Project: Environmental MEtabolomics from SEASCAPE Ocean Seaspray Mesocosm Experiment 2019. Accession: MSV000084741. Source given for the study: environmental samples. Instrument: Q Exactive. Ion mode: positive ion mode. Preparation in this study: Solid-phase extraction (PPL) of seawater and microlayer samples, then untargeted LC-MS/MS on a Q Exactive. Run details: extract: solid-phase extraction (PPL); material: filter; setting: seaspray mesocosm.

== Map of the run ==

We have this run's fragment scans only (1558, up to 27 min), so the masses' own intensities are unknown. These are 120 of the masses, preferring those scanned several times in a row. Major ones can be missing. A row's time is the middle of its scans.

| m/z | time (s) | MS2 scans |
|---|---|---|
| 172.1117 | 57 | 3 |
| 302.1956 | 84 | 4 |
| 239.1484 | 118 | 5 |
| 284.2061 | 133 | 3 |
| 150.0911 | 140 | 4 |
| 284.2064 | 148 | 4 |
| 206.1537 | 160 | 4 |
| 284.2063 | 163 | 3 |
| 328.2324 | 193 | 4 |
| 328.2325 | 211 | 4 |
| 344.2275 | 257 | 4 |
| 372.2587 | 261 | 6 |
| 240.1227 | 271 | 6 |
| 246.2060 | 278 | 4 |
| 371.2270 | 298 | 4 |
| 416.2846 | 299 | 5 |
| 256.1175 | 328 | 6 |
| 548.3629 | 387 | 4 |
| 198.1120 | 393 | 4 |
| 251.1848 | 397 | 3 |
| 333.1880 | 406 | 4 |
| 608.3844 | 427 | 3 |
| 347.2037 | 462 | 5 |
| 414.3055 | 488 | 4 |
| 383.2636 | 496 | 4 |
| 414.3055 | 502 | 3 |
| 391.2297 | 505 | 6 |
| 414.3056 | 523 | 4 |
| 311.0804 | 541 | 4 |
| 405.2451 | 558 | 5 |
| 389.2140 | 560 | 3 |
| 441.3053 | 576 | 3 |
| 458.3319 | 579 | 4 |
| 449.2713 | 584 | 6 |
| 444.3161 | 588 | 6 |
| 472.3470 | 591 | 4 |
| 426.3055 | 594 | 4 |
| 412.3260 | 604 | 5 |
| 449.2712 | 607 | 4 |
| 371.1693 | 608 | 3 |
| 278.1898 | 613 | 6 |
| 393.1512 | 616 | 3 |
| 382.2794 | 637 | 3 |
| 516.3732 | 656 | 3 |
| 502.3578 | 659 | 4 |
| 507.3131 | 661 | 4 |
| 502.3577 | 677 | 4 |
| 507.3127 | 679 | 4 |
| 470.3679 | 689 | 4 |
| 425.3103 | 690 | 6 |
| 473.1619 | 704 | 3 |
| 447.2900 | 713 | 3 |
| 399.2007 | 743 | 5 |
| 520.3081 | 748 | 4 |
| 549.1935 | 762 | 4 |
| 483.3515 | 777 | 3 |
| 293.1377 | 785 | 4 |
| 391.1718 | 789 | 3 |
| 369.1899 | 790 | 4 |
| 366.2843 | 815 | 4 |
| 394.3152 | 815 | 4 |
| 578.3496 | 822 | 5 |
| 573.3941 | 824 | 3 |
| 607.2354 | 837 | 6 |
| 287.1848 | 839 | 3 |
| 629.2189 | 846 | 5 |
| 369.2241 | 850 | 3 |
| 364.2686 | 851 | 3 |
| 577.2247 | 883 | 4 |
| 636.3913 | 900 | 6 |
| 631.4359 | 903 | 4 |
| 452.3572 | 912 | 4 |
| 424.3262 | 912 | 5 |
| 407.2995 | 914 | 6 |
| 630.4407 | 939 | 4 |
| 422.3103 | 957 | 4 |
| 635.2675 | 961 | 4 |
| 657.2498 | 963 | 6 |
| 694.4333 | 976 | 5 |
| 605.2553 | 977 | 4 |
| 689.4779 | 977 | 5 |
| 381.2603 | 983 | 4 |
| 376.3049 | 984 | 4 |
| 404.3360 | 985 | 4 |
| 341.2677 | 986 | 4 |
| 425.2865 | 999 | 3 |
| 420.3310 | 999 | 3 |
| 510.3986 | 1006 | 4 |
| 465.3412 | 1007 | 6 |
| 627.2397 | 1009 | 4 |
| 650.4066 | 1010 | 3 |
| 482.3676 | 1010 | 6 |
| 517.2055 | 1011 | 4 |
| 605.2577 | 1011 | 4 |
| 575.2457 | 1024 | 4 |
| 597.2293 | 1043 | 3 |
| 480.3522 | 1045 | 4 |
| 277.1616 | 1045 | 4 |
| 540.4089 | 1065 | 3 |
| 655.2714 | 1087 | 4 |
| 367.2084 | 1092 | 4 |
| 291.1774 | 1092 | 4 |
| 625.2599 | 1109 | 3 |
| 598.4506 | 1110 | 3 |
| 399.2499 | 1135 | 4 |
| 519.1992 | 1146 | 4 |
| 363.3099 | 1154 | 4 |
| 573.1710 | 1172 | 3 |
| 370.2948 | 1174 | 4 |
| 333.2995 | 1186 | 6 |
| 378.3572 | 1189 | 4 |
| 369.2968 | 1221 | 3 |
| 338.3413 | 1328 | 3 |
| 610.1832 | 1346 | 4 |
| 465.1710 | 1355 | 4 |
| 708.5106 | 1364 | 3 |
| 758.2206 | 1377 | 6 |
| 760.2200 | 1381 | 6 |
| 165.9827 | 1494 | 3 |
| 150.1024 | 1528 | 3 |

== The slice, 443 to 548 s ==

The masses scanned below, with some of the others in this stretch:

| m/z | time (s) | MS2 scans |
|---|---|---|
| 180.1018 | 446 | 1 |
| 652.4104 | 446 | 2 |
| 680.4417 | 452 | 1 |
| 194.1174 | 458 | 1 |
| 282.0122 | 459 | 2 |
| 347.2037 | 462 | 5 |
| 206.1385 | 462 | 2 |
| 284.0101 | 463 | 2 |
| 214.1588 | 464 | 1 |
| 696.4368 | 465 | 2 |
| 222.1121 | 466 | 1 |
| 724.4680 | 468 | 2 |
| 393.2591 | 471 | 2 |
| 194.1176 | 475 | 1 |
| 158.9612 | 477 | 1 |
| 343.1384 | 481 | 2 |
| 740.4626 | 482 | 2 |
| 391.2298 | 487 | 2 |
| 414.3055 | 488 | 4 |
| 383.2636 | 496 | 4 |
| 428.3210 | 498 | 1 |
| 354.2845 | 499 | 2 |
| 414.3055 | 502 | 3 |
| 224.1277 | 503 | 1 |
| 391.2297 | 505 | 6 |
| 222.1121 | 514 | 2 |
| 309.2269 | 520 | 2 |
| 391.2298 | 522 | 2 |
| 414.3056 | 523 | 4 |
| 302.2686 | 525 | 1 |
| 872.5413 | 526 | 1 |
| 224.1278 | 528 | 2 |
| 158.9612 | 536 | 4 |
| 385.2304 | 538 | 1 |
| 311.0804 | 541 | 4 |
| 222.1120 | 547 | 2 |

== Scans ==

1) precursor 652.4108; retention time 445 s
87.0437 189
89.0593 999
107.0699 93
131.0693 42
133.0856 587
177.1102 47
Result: [M+NH4]+ of C28H58O15, probably HO-PEG14-OH, OCCOCCOCCOCCOCCOCCOCCOCCOCCOCCOCCOCCOCCOCCO. (p = 0.85). Likely class: Organooxygen compounds.
Structure candidates for C28H58O15 [M+NH4]+, most likely first: HO-PEG14-OH, OCCOCCOCCOCCOCCOCCOCCOCCOCCOCCOCCOCCOCCOCCO 85%; not listed 15%
Peaks: m/z 87.0437 C4H7O2+; m/z 89.0593 C4H9O2+ (piece *CCOCCO); m/z 107.0699 C4H11O3+ (piece *OCCOCCO); m/z 131.0693 C6H11O3+; m/z 133.0856 C6H13O3+ (piece *CCOCCOCCO)

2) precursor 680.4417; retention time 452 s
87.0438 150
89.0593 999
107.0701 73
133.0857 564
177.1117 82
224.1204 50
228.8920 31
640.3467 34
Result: C30H66NO15+; most likely C30H62O15 as [M+NH4]+. No structure assigned. (p = 0.86). Likely class: Organooxygen compounds.
Structure candidates for C30H62O15 [M+NH4]+, most likely first: CCOCCOCCOCCOCCOCCOCCOCCOCCOCCOCCOCCOCCOCCOCCO 43%; OCCOCCOCCOCCOCCOCCOCCCCOCCOCCOCCOCCOCCOCCOCCO 17%; not listed 40%
Peaks: m/z 87.0438 C4H7O2+; m/z 89.0593 C4H9O2+; m/z 107.0701 C4H11O3+; m/z 133.0857 C6H13O3+; m/z 177.1117 C8H17O4+

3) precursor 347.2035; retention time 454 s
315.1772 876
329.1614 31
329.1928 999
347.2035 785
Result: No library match. Formula candidates: C15H32NaO7+, score 0.67; C21H31O2S+, score 0.15. Top candidate: [M+Na]+ of C15H32O7. Under C15H32NaO7+: fragments: 329.1928 C15H30NaO6+, 315.1772 C14H28NaO6+. Neutral losses: H2O to 329.1928, CH4O to 315.1772.

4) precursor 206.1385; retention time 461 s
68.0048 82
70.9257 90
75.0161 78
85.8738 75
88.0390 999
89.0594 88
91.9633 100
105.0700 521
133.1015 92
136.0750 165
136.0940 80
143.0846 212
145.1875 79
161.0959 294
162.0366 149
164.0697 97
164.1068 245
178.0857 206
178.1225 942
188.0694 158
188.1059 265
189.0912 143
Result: Tentative composition C9H20NO4+.

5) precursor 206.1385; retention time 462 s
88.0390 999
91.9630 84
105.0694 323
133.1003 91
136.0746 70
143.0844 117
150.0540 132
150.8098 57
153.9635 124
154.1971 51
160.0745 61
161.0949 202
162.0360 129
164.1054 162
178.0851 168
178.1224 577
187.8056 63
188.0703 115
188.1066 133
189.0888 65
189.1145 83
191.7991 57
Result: Composition C9H20NO4+; not identified further. This scan alone may not settle the call.

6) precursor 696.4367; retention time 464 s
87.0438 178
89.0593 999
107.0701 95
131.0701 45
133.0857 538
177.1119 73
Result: [M+NH4]+ of C30H62O16, probably HO-PEG15-OH, OCCOCCOCCOCCOCCOCCOCCOCCOCCOCCOCCOCCOCCOCCOCCO. (p = 0.89). Likely class: Organooxygen compounds.
Structure candidates for C30H62O16 [M+NH4]+, most likely first: HO-PEG15-OH, OCCOCCOCCOCCOCCOCCOCCOCCOCCOCCOCCOCCOCCOCCOCCO 89%; not listed 11%
Peaks: m/z 87.0438 C4H7O2+; m/z 89.0593 C4H9O2+ (piece *CCOCCO); m/z 107.0701 C4H11O3+ (piece *OCCOCCO); m/z 131.0701 C6H11O3+; m/z 133.0857 C6H13O3+ (piece *CCOCCOCCO); m/z 177.1119 C8H17O4+ (piece *CCOCCOCCOCCO)

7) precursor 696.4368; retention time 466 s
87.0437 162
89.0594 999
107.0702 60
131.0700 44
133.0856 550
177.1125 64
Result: [M+NH4]+ of C30H62O16, probably HO-PEG15-OH, OCCOCCOCCOCCOCCOCCOCCOCCOCCOCCOCCOCCOCCOCCOCCO. (p = 0.89). Likely class: Organooxygen compounds.
Structure candidates for C30H62O16 [M+NH4]+, most likely first: HO-PEG15-OH, OCCOCCOCCOCCOCCOCCOCCOCCOCCOCCOCCOCCOCCOCCOCCO 89%; not listed 11%
Peaks: m/z 87.0437 C4H7O2+; m/z 89.0594 C4H9O2+ (piece *CCOCCO); m/z 107.0702 C4H11O3+ (piece *OCCOCCO); m/z 131.0700 C6H11O3+; m/z 133.0856 C6H13O3+ (piece *CCOCCOCCO); m/z 177.1125 C8H17O4+ (piece *CCOCCOCCOCCO)

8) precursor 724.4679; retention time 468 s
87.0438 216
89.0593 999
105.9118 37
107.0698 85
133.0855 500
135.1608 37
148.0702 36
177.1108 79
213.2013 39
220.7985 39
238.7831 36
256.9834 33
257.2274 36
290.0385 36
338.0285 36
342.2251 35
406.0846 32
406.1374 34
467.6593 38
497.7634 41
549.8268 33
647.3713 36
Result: Tentative composition C32H70NO16+. (p = 0.59).
Structure candidates for C32H66O16 [M+NH4]+, most likely first: OCCOCCOCCOCCOCCOCCOCCOCCCCOCCOCCOCCOCCOCCOCCOCCO (in silico) 11%; CCOCCOCCOCCOCCOCCOCCOCCOCCOCCOCCOCCOCCOCCOCCOCCO 4%; not listed 85%
Peaks: m/z 87.0438 C4H7O2+; m/z 89.0593 C4H9O2+; m/z 107.0698 C4H11O3+; m/z 133.0855 C6H13O3+; m/z 177.1108 C8H17O4+

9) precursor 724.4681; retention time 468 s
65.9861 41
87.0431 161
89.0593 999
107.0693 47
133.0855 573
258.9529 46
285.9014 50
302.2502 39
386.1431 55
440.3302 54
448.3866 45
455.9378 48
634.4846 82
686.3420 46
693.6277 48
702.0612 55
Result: Tentative composition C32H70NO16+. (p = 0.59).
Structure candidates for C32H66O16 [M+NH4]+, most likely first: OCCOCCOCCOCCOCCOCCOCCOCCCCOCCOCCOCCOCCOCCOCCOCCO (in silico) 11%; CCOCCOCCOCCOCCOCCOCCOCCOCCOCCOCCOCCOCCOCCOCCOCCO 4%; not listed 85%
Peaks: m/z 87.0431 C4H7O2+; m/z 89.0593 C4H9O2+; m/z 107.0693 C4H11O3+; m/z 133.0855 C6H13O3+; m/z 386.1431 C17H24NO9+

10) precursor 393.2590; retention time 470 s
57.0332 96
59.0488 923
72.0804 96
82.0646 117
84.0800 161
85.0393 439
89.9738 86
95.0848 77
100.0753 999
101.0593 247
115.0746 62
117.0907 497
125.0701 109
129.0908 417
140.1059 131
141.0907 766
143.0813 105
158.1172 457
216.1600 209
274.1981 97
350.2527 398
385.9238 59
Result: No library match. Formula candidates: C18H37N2O7+, score 0.38. Neutral losses: HNCO to 350.2527. Small ions: 158.1172 C8H16NO2+, 143.0813 C6H11N2O2+, 141.0907 C8H13O2+, 129.0908 C7H13O2+, 125.0701 C6H9N2O+, 117.0907 C6H13O2+, 115.0746 C6H11O2+, 101.0593 C5H9O2+, 100.0753 C5H10NO+, 95.0848 C7H11+, 85.0393 C3H5N2O+, 82.0646 C5H8N+, 72.0804 C4H10N+, 59.0488 C3H7O+, 57.0332 C3H5O+.

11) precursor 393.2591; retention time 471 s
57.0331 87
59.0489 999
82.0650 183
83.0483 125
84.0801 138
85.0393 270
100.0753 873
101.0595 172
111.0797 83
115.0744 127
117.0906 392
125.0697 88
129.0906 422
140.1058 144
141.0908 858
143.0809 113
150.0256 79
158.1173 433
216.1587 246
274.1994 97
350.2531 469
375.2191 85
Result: Tentative composition C18H37N2O7+. This ion alone may not settle the call. (p = 0.52).
Peaks: m/z 57.0331 C3H5O+; m/z 59.0489 C3H7O+; m/z 82.0650 C5H8N+; m/z 83.0483 C5H7O+; m/z 84.0801 C5H10N+; m/z 85.0393 C3H5N2O+; m/z 100.0753 C5H10NO+; m/z 101.0595 C5H9O2+; m/z 111.0797 C7H11O+; m/z 115.0744 C6H11O2+; m/z 117.0906 C6H13O2+; m/z 125.0697 C6H9N2O+; m/z 129.0906 C7H13O2+; m/z 140.1058 C8H14NO+; m/z 141.0908 C8H13O2+; m/z 143.0809 C6H11N2O2+; m/z 158.1173 C8H16NO2+; m/z 216.1587 C11H22NO3+; m/z 350.2531 C17H36NO6+ loss of HNCO

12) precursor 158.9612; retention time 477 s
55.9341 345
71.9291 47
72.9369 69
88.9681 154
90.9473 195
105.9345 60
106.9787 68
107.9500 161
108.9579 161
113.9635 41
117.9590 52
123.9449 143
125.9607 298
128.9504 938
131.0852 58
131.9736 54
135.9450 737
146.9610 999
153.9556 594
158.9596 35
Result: Reads as inorganic or metal-containing ion. (p = 0.80)

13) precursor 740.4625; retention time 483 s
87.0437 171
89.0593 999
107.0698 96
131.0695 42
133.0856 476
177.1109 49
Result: [M+NH4]+ of C32H66O17, probably HO-PEG16-OH, OCCOCCOCCOCCOCCOCCOCCOCCOCCOCCOCCOCCOCCOCCOCCOCCO. (p = 0.83). Likely class: Organooxygen compounds.
Structure candidates for C32H66O17 [M+NH4]+, most likely first: HO-PEG16-OH, OCCOCCOCCOCCOCCOCCOCCOCCOCCOCCOCCOCCOCCOCCOCCOCCO 83%; not listed 17%
Peaks: m/z 87.0437 C4H7O2+; m/z 89.0593 C4H9O2+ (piece *CCOCCO); m/z 107.0698 C4H11O3+ (piece *OCCOCCO); m/z 131.0695 C6H11O3+; m/z 133.0856 C6H13O3+ (piece *CCOCCOCCO); m/z 177.1109 C8H17O4+ (piece *CCOCCOCCOCCO)

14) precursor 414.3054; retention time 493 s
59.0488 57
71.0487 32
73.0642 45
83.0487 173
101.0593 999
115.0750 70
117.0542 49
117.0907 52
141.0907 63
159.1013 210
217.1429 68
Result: Tentative composition C19H44NO8+. (p = 0.68).
Peaks: m/z 59.0488 C3H7O+; m/z 73.0642 C4H9O+; m/z 83.0487 C5H7O+; m/z 101.0593 C5H9O2+; m/z 115.0750 C6H11O2+; m/z 117.0542 C5H9O3+; m/z 117.0907 C6H13O2+; m/z 141.0907 C8H13O2+; m/z 159.1013 C8H15O3+; m/z 217.1429 C11H21O4+

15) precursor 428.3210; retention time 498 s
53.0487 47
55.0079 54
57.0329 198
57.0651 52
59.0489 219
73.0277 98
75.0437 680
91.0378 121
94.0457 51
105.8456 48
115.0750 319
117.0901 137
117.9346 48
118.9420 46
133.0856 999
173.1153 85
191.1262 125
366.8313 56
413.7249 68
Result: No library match. Formula: undetermined. Small ions: 133.0856 C6H13O3+, 115.0750 C6H11O2+, 75.0437 C3H7O2+, 73.0277 C3H5O2+, 59.0489 C3H7O+, 57.0329 C3H5O+. Commonly read as 133.0856 (polyethylene glycol unit), though other structures fit.

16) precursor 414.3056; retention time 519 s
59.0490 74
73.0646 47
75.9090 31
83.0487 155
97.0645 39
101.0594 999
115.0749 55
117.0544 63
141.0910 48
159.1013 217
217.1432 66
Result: Tentative composition C19H44NO8+. (p = 0.68).
Peaks: m/z 59.0490 C3H7O+; m/z 73.0646 C4H9O+; m/z 83.0487 C5H7O+; m/z 101.0594 C5H9O2+; m/z 115.0749 C6H11O2+; m/z 117.0544 C5H9O3+; m/z 141.0910 C8H13O2+; m/z 159.1013 C8H15O3+; m/z 217.1432 C11H21O4+

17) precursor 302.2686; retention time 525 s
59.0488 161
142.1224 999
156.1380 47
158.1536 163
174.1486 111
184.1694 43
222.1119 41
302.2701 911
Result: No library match. Formula candidates: C17H36NO3+, score 0.85. Top candidate: [M+H]+ of C17H35NO3. Under C17H36NO3+: fragment formulas: 184.1694 C11H22NO+, 174.1486 C9H20NO2+, 158.1536 C9H20NO+, 156.1380 C9H18NO+, 142.1224 C8H16NO+, 59.0488 C3H7O+.

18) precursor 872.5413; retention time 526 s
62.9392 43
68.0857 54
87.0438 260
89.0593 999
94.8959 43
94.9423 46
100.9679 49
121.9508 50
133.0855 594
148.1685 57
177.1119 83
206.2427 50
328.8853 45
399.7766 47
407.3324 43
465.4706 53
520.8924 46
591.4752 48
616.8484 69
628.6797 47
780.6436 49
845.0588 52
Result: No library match. Formula: undetermined. Small ions: 133.0855 C6H13O3+, 89.0593 C4H9O2+, 87.0438 C4H7O2+. Commonly read as 133.0855 (polyethylene glycol unit), 89.0593 (polyethylene glycol unit), though other structures fit.

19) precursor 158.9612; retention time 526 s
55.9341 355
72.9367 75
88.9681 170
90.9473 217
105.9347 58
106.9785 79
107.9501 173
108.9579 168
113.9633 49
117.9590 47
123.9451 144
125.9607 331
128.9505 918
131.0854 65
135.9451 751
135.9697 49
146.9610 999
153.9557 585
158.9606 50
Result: Reads as inorganic or metal-containing ion. (p = 0.80)

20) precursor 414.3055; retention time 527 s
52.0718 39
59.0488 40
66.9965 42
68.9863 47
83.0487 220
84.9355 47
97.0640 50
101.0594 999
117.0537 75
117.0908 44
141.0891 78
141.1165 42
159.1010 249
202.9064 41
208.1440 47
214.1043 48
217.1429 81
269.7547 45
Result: Tentative composition C19H44NO8+. (p = 0.68).
Peaks: m/z 59.0488 C3H7O+; m/z 83.0487 C5H7O+; m/z 97.0640 C6H9O+; m/z 101.0594 C5H9O2+; m/z 117.0537 C5H9O3+; m/z 117.0908 C6H13O2+; m/z 159.1010 C8H15O3+; m/z 217.1429 C11H21O4+

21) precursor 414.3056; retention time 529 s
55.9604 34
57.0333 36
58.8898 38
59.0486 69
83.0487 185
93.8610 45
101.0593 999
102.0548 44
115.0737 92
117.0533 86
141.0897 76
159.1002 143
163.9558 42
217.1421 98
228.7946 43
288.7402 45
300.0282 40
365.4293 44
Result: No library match. Formula: undetermined. Small ions: 101.0593 C5H9O2+, 83.0487 C5H7O+, 59.0486 C3H7O+.

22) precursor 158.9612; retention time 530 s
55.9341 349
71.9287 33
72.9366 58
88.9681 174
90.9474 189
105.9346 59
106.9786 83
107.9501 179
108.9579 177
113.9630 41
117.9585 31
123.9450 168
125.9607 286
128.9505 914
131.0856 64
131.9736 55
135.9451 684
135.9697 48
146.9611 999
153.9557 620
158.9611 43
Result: Reads as inorganic or metal-containing ion. (p = 0.80)

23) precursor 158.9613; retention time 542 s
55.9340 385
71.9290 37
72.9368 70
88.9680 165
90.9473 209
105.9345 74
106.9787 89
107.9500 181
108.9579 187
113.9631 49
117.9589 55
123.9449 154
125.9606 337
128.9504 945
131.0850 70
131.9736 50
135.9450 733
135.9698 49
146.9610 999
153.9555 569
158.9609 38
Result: Reads as inorganic or metal-containing ion. (p = 0.80)

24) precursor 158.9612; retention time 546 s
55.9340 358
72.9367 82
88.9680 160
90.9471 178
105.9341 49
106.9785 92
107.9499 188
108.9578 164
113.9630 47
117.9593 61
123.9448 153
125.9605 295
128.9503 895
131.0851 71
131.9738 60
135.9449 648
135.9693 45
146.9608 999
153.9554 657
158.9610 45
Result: Reads as inorganic or metal-containing ion. (p = 0.80)

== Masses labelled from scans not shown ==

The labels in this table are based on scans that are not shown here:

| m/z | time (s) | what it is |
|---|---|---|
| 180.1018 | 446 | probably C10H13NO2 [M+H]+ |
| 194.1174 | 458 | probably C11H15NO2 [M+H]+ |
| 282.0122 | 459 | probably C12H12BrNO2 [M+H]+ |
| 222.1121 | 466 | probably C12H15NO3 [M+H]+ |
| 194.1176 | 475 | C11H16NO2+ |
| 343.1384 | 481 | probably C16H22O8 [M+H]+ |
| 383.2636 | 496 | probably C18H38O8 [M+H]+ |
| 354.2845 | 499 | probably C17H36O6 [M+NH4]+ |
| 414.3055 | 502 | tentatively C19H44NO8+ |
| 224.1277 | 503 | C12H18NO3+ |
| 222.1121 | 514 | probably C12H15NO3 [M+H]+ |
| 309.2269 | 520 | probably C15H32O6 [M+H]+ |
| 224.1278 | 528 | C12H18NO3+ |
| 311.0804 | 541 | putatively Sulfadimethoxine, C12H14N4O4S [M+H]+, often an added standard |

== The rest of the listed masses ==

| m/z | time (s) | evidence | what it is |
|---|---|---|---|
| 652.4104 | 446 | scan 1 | likely HO-PEG14-OH, C28H58O15 [M+NH4]+, usually a lab contaminant |
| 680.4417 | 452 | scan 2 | probably C30H62O15 [M+NH4]+, in a PEG-type series, so probably a contaminant |
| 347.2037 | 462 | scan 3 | no label |
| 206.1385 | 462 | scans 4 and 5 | tentatively C9H20NO4+ |
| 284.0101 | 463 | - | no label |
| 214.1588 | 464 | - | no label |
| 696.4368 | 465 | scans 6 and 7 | likely HO-PEG15-OH, C30H62O16 [M+NH4]+, usually a lab contaminant |
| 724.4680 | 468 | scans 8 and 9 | tentatively C32H70NO16+, in a PEG-type series, so probably a contaminant |
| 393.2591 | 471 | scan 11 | tentatively C18H37N2O7+ |
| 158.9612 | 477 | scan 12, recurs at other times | probably an inorganic or metal-containing ion (perhaps background, or a peak's tail) |
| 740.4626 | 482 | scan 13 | likely HO-PEG16-OH, C32H66O17 [M+NH4]+, usually a lab contaminant |
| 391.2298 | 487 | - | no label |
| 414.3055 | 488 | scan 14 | tentatively C19H44NO8+ |
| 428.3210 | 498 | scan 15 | no label |
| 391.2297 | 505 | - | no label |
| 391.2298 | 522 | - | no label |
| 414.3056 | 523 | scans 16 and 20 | tentatively C19H44NO8+ |
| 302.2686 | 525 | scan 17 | no label |
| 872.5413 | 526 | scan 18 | no label |
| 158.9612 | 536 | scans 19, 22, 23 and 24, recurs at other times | probably an inorganic or metal-containing ion (perhaps background, or a peak's tail) |
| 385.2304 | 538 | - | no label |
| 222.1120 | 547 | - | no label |